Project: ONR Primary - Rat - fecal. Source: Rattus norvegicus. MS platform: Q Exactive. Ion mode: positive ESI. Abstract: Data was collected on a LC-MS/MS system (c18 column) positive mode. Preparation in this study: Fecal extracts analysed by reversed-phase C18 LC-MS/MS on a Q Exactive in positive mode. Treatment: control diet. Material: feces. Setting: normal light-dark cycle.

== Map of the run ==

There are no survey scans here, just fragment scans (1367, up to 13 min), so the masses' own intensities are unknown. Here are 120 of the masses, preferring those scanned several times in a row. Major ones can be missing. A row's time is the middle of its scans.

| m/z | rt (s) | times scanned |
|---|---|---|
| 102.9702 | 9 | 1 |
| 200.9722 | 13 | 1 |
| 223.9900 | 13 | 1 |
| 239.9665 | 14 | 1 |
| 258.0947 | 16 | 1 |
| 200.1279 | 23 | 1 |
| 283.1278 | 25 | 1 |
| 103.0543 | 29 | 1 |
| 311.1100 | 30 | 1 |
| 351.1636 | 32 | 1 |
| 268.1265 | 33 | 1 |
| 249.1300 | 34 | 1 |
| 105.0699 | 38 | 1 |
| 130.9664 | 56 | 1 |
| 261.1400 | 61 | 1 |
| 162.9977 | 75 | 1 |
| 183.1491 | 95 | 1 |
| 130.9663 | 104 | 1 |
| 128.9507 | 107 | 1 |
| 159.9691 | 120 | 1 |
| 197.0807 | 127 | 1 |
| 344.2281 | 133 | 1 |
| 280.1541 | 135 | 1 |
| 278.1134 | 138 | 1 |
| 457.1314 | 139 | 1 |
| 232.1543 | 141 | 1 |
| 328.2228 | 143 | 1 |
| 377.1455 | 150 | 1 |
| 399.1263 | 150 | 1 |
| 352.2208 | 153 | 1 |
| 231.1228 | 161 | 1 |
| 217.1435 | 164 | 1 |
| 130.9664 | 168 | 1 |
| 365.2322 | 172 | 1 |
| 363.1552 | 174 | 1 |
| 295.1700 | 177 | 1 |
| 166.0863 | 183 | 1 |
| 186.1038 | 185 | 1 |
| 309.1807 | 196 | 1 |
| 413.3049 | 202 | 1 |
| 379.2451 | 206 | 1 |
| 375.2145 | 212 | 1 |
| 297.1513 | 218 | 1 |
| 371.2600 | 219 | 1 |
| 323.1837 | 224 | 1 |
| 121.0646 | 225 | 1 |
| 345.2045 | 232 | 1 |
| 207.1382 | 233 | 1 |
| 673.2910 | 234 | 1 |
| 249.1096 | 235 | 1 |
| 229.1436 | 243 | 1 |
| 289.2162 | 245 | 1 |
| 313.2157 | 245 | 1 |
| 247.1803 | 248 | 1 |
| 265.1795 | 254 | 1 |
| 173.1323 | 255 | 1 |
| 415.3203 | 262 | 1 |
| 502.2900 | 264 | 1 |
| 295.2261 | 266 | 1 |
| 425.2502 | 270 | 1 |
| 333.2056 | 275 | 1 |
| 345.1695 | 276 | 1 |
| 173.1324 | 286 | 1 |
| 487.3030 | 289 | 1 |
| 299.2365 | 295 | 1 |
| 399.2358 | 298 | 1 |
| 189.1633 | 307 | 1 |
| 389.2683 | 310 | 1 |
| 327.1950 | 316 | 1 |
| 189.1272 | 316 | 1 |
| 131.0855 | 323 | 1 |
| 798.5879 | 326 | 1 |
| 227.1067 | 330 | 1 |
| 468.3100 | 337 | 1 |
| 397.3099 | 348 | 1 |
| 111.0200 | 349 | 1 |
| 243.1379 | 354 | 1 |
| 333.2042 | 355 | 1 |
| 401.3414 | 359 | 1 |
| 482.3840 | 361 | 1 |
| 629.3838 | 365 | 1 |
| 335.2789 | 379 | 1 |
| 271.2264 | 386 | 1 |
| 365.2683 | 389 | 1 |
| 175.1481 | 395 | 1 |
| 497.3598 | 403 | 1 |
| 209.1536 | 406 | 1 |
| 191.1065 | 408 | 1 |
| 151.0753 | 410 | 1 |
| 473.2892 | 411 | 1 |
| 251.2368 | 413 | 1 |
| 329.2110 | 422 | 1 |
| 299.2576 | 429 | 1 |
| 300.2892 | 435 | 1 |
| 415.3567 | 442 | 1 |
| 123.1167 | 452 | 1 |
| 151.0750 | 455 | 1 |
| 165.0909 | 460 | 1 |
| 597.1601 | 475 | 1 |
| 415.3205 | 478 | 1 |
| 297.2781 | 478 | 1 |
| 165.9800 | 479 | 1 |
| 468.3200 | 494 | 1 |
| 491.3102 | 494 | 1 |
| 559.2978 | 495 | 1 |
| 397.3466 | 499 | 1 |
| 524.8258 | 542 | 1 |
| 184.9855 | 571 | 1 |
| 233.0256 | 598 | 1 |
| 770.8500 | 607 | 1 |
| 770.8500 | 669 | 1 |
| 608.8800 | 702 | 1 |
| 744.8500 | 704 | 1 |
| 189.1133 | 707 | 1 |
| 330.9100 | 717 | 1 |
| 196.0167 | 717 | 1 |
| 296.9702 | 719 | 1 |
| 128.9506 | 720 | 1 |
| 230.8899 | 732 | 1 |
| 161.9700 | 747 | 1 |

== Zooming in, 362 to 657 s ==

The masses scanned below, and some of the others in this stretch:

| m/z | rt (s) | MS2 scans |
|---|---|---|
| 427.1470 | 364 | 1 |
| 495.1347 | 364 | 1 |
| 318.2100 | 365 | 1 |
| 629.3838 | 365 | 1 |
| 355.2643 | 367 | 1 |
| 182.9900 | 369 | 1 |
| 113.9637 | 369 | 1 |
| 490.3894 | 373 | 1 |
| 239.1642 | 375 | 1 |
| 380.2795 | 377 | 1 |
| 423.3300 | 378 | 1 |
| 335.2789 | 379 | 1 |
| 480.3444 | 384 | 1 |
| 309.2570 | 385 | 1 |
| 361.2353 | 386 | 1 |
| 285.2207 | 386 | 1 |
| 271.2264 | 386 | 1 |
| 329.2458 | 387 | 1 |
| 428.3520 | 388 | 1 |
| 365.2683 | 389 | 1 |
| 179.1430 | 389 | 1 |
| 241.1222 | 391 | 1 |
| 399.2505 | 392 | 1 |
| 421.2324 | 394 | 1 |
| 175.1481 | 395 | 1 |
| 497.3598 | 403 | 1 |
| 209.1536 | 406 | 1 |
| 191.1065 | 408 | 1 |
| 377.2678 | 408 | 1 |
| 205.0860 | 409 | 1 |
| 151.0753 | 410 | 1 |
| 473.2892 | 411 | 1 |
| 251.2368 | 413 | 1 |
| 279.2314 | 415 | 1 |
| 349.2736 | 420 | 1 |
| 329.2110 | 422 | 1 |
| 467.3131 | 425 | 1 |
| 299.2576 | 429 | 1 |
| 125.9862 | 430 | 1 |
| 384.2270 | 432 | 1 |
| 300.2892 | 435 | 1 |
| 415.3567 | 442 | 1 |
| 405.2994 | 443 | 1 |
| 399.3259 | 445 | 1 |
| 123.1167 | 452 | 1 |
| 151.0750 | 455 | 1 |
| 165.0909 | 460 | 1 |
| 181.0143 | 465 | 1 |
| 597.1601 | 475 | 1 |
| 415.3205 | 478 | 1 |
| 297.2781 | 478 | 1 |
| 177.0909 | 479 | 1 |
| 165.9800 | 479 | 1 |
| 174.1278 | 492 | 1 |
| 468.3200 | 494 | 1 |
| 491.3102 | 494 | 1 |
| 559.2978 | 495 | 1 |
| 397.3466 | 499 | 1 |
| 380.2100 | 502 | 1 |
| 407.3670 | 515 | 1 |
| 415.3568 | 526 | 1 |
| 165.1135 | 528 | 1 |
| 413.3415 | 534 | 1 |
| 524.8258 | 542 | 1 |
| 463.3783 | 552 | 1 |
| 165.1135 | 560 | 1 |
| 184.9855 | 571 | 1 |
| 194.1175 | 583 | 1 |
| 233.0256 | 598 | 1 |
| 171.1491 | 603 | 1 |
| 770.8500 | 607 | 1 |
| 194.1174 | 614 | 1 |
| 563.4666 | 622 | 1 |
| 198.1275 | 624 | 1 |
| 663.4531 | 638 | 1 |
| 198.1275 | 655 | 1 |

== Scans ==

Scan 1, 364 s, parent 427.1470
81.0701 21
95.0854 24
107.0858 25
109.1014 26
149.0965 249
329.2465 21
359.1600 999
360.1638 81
Small ions: 149.0965 C10H13O+. Formula candidates: C20H24N2NaO7+ 0.16. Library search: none.

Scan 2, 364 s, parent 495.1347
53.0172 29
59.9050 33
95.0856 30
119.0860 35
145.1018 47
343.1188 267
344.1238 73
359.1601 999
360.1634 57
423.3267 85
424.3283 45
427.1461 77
Formula candidates: C20H23N4O11+ 0.14. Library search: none.

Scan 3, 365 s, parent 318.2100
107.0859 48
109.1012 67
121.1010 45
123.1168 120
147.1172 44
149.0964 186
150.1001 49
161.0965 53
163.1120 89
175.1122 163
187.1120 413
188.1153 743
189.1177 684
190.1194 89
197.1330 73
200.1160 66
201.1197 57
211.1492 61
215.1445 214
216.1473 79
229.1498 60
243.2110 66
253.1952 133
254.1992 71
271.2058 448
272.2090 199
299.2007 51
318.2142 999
Small ions: 123.1168 C9H15+, 109.1012 C8H13+, 107.0859 C8H11+. Formula: undetermined. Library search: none.

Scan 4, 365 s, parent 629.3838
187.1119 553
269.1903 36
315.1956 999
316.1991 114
Composition C40H53O6+; not identified further.
Peaks:
  315.1956 C20H27O3+
  187.1119 C13H15O+

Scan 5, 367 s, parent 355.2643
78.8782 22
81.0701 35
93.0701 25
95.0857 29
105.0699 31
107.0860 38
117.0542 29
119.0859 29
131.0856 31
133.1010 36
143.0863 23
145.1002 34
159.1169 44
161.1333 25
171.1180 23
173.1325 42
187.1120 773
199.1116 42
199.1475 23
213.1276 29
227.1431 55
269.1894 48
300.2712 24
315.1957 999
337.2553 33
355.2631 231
Best ion formula, uncertain: C24H35O2+. This scan alone may not settle the call.

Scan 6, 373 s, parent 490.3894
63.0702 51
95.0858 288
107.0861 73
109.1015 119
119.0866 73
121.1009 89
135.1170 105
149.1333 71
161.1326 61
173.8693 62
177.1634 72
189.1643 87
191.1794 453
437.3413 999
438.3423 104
Likely formula C30H48O4 ([M+NH4]+, ion C30H52NO4+).
Peaks:
  437.3413 C30H45O2+
  191.1794 C14H23+
  189.1643 C14H21+
  177.1634 C13H21+
  161.1326 C12H17+
  149.1333 C11H17+
  135.1170 C10H15+
  121.1009 C9H13+
  119.0866 C9H11+
  109.1015 C8H13+
  107.0861 C8H11+
  95.0858 C7H11+

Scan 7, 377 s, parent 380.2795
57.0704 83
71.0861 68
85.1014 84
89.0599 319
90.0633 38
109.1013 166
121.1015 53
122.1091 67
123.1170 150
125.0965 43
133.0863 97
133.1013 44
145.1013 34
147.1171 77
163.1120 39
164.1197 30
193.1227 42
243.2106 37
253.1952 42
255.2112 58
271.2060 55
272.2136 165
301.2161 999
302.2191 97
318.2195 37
Composition C22H38NO4+; not identified further.
Peaks:
  301.2161 C20H29O2+
  272.2136 C19H28O+•
  271.2060 C19H27O+
  255.2112 C19H27+
  253.1952 C19H25+
  193.1227 C12H17O2+
  147.1171 C11H15+
  133.1013 C10H13+
  125.0965 C8H13O+
  123.1170 C9H15+
  121.1015 C9H13+
  109.1013 C8H13+
  85.1014 C6H13+
  71.0861 C5H11+
  57.0704 C4H9+

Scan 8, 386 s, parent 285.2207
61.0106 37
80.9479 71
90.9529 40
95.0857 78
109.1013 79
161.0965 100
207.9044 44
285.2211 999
Composition C20H29O+; not identified further.
Peaks:
  285.2211 C20H29O+ precursor
  161.0965 C11H13O+
  109.1013 C8H13+
  95.0857 C7H11+
Candidates for C20H28O [M+H]+, with the chance of each:
  CC1(C)CCC2C3CCC4=CC(=O)CCC4=C3CCC21C: 0.17
  CC1CC2(C)C(C)CCC2C2CCC3=CC(=O)CCC3=C12: 0.09
  CC1CC2C3CCC4=CC(=O)CCC4(C)C3=CCC2(C)C1: 0.09
  CC1CC2C3CC=C4CC(=O)CCC4(C)C3=CCC2(C)C1: 0.07
  other: 0.58

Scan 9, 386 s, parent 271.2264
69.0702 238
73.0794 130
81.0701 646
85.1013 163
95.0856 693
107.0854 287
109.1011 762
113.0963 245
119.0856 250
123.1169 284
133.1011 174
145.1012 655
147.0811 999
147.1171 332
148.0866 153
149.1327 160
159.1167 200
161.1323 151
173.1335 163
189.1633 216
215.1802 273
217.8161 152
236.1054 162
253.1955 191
Best ion formula, uncertain: C16H31O3+.
Peaks:
  189.1633 C14H21+
  173.1335 C13H17+
  149.1327 C11H17+
  147.1171 C11H15+
  145.1012 C11H13+
  133.1011 C10H13+
  123.1169 C9H15+
  119.0856 C9H11+
  113.0963 C7H13O+
  109.1011 C8H13+
  107.0854 C8H11+
  95.0856 C7H11+
  85.1013 C6H13+
  81.0701 C6H9+
  69.0702 C5H9+

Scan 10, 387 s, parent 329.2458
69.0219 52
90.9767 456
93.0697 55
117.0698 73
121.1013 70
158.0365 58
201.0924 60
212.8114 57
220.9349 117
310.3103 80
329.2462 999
Small ions: 121.1013 C9H13+, 117.0698 C9H9+, 93.0697 C7H9+. Formula: undetermined. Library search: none.

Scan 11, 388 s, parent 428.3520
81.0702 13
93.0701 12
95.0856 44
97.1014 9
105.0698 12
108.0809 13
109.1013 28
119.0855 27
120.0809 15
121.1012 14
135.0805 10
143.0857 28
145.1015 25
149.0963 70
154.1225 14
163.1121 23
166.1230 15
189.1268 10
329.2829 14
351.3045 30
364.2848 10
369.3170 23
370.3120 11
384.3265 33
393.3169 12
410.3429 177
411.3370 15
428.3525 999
Best ion formula, uncertain: C28H46NO2+.
Peaks:
  428.3525 C28H46NO2+ precursor
  410.3429 C28H44NO+
  393.3169 C28H41O+
  384.3265 C26H42NO+
  370.3120 C25H40NO+
  369.3170 C26H41O+
  351.3045 C26H39+
  329.2829 C23H37O+
  189.1268 C13H17O+
  166.1230 C10H16NO+
  163.1121 C11H15O+
  154.1225 C9H16NO+
  149.0963 C10H13O+
  145.1015 C11H13+
  143.0857 C11H11+
  135.0805 C9H11O+
  121.1012 C9H13+
  120.0809 C8H10N+
  119.0855 C9H11+
  109.1013 C8H13+
  108.0809 C7H10N+
  105.0698 C8H9+
  97.1014 C7H13+
  95.0856 C7H11+
  93.0701 C7H9+
  81.0702 C6H9+

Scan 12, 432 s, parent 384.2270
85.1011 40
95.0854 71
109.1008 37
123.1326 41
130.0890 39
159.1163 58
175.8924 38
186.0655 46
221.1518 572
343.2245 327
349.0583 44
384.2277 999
Small ions: 109.1008 C8H13+, 95.0854 C7H11+, 85.1011 C6H13+. Formula candidates: C18H36NNaO4P+ 0.17. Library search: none.

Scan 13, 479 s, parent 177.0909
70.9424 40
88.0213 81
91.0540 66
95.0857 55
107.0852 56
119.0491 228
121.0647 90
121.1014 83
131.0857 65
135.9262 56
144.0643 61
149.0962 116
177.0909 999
Composition C11H13O2+; not identified further.
Peaks:
  177.0909 C11H13O2+ precursor
  149.0962 C10H13O+
  131.0857 C10H11+
  121.1014 C9H13+
  121.0647 C8H9O+
  119.0491 C8H7O+
  107.0852 C8H11+
  95.0857 C7H11+
  91.0540 C7H7+

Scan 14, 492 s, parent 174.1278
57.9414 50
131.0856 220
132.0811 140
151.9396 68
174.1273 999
Likely formula C12H15N ([M+H]+, ion C12H16N+).
Peaks:
  174.1273 C12H16N+ precursor
  132.0811 C9H10N+
  131.0856 C10H11+
Candidates for C12H15N [M+H]+, with the chance of each:
  MPTP, CN1CC=C(c2ccccc2)CC1: 0.41
  N-ethenyl-1,2,3,4-tetrahydronaphthalen-1-amine, C=CNC1CCCc2ccccc21: 0.06
  N-(2-methyl-1-phenylprop-1-enyl)ethanimine, CC=NC(=C(C)C)c1ccccc1: 0.05
  other: 0.48

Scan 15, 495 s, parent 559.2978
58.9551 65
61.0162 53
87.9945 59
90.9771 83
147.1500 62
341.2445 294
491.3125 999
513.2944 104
Precursor loses CH2O2 to 513.2944. Small ions: 147.1500 C7H19N2O+. Formula candidates: C28H44N2NaO8+ 0.11. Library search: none.

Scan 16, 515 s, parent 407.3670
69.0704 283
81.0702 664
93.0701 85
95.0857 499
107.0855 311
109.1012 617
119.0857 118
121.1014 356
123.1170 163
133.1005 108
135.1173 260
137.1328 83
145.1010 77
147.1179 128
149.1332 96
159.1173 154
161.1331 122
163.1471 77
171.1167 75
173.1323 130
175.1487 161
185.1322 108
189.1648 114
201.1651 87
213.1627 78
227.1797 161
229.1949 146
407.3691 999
Composition C30H47+; not identified further.
Peaks:
  407.3691 C30H47+ precursor
  229.1949 C17H25+
  227.1797 C17H23+
  189.1648 C14H21+
  185.1322 C14H17+
  175.1487 C13H19+
  173.1323 C13H17+
  171.1167 C13H15+
  161.1331 C12H17+
  159.1173 C12H15+
  149.1332 C11H17+
  147.1179 C11H15+
  145.1010 C11H13+
  137.1328 C10H17+
  135.1173 C10H15+
  133.1005 C10H13+
  123.1170 C9H15+
  121.1014 C9H13+
  119.0857 C9H11+
  109.1012 C8H13+
  107.0855 C8H11+
  95.0857 C7H11+
  93.0701 C7H9+
  81.0702 C6H9+
  69.0704 C5H9+

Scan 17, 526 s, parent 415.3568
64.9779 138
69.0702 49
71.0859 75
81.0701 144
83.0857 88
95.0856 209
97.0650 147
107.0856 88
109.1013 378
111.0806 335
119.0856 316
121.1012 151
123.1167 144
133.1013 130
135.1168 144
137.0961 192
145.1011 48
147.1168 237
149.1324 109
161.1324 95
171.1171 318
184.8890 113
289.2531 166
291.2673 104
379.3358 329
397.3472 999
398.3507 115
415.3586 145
Likely formula C28H46O2 ([M+H]+, ion C28H47O2+). Class: Steroids and steroid derivatives.
Peaks:
  415.3586 C28H47O2+ precursor
  397.3472 C28H45O+
  379.3358 C28H43+
  291.2673 C20H35O+
  289.2531 C20H33O+
  171.1171 C13H15+
  161.1324 C12H17+
  149.1324 C11H17+
  147.1168 C11H15+
  145.1011 C11H13+
  137.0961 C9H13O+
  135.1168 C10H15+
  133.1013 C10H13+
  123.1167 C9H15+
  121.1012 C9H13+
  119.0856 C9H11+
  111.0806 C7H11O+
  109.1013 C8H13+
  107.0856 C8H11+
  97.0650 C6H9O+
  95.0856 C7H11+
  83.0857 C6H11+
  81.0701 C6H9+
  71.0859 C5H11+
  69.0702 C5H9+

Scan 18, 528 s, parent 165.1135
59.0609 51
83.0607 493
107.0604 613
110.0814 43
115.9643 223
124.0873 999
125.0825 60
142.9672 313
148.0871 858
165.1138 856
Composition C8H13N4+; not identified further.
Peaks:
  165.1138 C8H13N4+ precursor
  148.0871 C8H10N3+
  125.0825 C5H9N4+
  124.0873 C6H10N3+
  107.0604 C6H7N2+
  83.0607 C4H7N2+
  59.0609 C2H7N2+

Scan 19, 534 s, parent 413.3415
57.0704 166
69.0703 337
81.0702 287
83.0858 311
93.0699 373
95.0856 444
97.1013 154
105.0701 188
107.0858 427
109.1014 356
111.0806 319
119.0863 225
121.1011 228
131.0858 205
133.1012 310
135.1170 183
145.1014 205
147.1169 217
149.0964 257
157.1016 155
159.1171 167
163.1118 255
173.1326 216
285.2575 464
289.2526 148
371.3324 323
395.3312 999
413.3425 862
Composition C28H45O2+; not identified further.
Peaks:
  413.3425 C28H45O2+ precursor
  395.3312 C28H43O+
  371.3324 C26H43O+
  289.2526 C20H33O+
  285.2575 C21H33+
  173.1326 C13H17+
  163.1118 C11H15O+
  159.1171 C12H15+
  157.1016 C12H13+
  149.0964 C10H13O+
  147.1169 C11H15+
  145.1014 C11H13+
  135.1170 C10H15+
  133.1012 C10H13+
  131.0858 C10H11+
  121.1011 C9H13+
  119.0863 C9H11+
  111.0806 C7H11O+
  109.1014 C8H13+
  107.0858 C8H11+
  105.0701 C8H9+
  97.1013 C7H13+
  95.0856 C7H11+
  93.0699 C7H9+
  83.0858 C6H11+
  81.0702 C6H9+
  69.0703 C5H9+
  57.0704 C4H9+

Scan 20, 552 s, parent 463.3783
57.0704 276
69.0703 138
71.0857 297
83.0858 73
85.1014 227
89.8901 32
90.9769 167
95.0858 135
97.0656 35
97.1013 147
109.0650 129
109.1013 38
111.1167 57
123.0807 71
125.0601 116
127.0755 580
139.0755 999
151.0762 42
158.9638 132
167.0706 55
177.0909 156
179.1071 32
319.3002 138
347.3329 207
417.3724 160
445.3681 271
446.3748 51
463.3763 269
Composition C29H51O4+; not identified further.
Peaks:
  463.3763 C29H51O4+ precursor
  445.3681 C29H49O3+
  417.3724 C28H49O2+
  319.3002 C22H39O+
  177.0909 C11H13O2+
  167.0706 C9H11O3+
  151.0762 C9H11O2+
  139.0755 C8H11O2+
  127.0755 C7H11O2+
  125.0601 C7H9O2+
  123.0807 C8H11O+
  111.1167 C8H15+
  109.0650 C7H9O+
  97.1013 C7H13+
  95.0858 C7H11+
  85.1014 C6H13+
  83.0858 C6H11+
  71.0857 C5H11+
  69.0703 C5H9+
  57.0704 C4H9+

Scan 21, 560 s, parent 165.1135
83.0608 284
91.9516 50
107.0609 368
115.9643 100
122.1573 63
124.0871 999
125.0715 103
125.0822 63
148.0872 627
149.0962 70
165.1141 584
Composition C8H13N4+; not identified further.
Peaks:
  165.1141 C8H13N4+ precursor
  148.0872 C8H10N3+
  125.0822 C5H9N4+
  124.0871 C6H10N3+
  107.0609 C6H7N2+
  83.0608 C4H7N2+

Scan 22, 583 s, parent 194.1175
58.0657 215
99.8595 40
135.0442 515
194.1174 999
Likely formula C11H15NO2 ([M+H]+, ion C11H16NO2+).
Peaks:
  194.1174 C11H16NO2+ precursor
  135.0442 C8H7O2+
  58.0657 C3H8N+
Candidates for C11H15NO2 [M+H]+, with the chance of each:
  1,3-Benzodioxolylbutanamine, CCC(N)Cc1ccc2c(c1)OCO2: 0.27
  3-[[ethyl(methyl)amino]methyl]benzoic acid, CCN(C)Cc1cccc(C(=O)O)c1: 0.07
  CNC(C)Cc1cccc(C(=O)O)c1 (in silico): 0.03
  other: 0.63

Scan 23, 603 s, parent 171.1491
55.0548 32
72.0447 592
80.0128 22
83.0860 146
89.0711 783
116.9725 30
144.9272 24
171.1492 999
Likely formula C9H18N2O ([M+H]+, ion C9H19N2O+).
Peaks:
  171.1492 C9H19N2O+ precursor
  89.0711 C3H9N2O+
  83.0860 C6H11+
  72.0447 C3H6NO+
  55.0548 C4H7+
Candidates for C9H18N2O [M+H]+, with the chance of each:
  3-Cyclohexyl-1,1-dimethylurea, CN(C)C(=O)NC1CCCCC1: 0.28
  other: 0.72

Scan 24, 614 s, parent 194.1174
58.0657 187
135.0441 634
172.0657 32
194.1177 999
Likely formula C11H15NO2 ([M+H]+, ion C11H16NO2+).
Peaks:
  194.1177 C11H16NO2+ precursor
  135.0441 C8H7O2+
  58.0657 C3H8N+
Candidates for C11H15NO2 [M+H]+, with the chance of each:
  1,3-Benzodioxolylbutanamine, CCC(N)Cc1ccc2c(c1)OCO2: 0.13
  CNC(C)Cc1cccc(C(=O)O)c1 (in silico): 0.06
  3-[[ethyl(methyl)amino]methyl]benzoic acid, CCN(C)Cc1cccc(C(=O)O)c1: 0.05
  other: 0.76

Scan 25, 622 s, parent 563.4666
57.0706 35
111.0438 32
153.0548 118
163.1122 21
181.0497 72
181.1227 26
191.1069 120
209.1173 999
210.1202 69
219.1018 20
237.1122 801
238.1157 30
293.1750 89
Composition C35H63O5+; not identified further.
Peaks:
  293.1750 C17H25O4+
  237.1122 C13H17O4+
  209.1173 C12H17O3+
  191.1069 C12H15O2+
  181.0497 C9H9O4+
  153.0548 C8H9O3+

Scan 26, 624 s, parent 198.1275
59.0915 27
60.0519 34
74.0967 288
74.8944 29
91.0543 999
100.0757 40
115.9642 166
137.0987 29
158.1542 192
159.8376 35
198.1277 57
Composition C14H16N+; not identified further.
Peaks:
  198.1277 C14H16N+ precursor
  91.0543 C7H7+

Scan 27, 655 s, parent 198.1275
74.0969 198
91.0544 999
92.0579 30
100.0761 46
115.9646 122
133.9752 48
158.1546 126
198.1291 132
Composition C14H16N+; not identified further.
Peaks:
  198.1291 C14H16N+ precursor
  91.0544 C7H7+

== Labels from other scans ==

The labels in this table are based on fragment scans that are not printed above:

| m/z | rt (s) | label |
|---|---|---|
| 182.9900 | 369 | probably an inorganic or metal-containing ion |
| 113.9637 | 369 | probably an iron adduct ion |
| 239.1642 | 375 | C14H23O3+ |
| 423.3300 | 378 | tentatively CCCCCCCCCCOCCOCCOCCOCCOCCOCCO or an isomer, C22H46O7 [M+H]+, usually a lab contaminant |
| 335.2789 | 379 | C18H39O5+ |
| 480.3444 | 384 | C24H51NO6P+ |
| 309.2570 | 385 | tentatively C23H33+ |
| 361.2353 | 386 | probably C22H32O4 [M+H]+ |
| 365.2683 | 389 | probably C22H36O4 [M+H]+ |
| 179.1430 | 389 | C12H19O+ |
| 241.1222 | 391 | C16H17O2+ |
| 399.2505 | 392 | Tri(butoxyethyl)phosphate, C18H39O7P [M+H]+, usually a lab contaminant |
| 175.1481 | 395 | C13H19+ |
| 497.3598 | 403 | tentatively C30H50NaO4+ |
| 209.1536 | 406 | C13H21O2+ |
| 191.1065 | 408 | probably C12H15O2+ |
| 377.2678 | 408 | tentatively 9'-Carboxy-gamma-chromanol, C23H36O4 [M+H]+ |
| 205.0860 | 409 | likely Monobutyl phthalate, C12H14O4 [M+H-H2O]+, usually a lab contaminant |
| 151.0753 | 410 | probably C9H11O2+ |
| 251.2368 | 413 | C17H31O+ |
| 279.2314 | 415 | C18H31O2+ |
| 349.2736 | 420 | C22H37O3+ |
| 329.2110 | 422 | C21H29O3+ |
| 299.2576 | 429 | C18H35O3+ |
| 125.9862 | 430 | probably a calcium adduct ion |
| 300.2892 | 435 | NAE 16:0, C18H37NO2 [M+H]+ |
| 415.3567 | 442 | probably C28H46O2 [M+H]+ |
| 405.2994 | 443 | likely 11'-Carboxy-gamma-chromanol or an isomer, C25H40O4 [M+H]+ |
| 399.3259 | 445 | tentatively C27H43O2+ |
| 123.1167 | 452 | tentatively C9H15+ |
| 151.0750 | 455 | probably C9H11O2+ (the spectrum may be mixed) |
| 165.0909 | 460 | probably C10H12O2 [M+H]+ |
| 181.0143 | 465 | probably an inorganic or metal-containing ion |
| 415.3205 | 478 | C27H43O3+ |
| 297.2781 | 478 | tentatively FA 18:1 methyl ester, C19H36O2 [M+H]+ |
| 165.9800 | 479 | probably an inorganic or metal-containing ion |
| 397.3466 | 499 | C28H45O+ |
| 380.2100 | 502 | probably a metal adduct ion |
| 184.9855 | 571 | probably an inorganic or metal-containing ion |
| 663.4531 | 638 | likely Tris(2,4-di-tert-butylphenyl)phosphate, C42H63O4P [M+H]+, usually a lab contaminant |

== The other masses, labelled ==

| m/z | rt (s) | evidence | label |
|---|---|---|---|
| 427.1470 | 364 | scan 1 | unassigned |
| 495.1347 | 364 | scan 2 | unassigned |
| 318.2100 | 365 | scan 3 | unassigned |
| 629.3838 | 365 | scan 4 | C40H53O6+ |
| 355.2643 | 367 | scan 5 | tentatively C24H35O2+ |
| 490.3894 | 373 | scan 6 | probably C30H48O4 [M+NH4]+ |
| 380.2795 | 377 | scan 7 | C22H38NO4+ |
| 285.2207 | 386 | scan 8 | C20H29O+ |
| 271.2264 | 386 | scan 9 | tentatively C16H31O3+ |
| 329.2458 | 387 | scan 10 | unassigned |
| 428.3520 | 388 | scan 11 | tentatively C28H46NO2+ |
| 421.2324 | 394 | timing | probably [M+Na]+ of the molecule that gives 399.2505 (Tri(butoxyethyl)phosphate), usually a lab contaminant |
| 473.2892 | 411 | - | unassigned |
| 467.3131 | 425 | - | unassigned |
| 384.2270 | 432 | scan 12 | unassigned |
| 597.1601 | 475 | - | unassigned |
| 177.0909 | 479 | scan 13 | C11H13O2+ |
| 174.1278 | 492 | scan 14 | probably C12H15N [M+H]+ |
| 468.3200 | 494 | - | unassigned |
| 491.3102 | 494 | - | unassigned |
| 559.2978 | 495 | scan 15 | unassigned |
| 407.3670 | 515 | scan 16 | C30H47+ |
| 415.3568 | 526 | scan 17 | probably C28H46O2 [M+H]+ |
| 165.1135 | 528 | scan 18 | C8H13N4+ |
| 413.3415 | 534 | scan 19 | C28H45O2+ |
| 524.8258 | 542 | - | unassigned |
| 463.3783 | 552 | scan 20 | C29H51O4+ |
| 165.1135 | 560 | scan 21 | C8H13N4+ |
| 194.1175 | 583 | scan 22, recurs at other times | probably C11H15NO2 [M+H]+ (perhaps background, or a peak's tail) |
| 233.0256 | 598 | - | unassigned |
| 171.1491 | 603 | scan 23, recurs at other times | probably C9H18N2O [M+H]+ (perhaps background, or a peak's tail) |
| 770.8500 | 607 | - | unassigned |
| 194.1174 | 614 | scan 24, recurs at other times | probably C11H15NO2 [M+H]+ (perhaps background, or a peak's tail) |
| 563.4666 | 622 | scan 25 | C35H63O5+ |
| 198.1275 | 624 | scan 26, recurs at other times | C14H16N+ (perhaps background, or a peak's tail) |
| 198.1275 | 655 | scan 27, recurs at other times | C14H16N+ (perhaps background, or a peak's tail) |

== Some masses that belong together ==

- At 392 s, 2 masses probably come from one molecule, Tri(butoxyethyl)phosphate (C18H39O7P), usually a lab contaminant: 399.2505 [M+H]+ and 421.2324 [M+Na]+.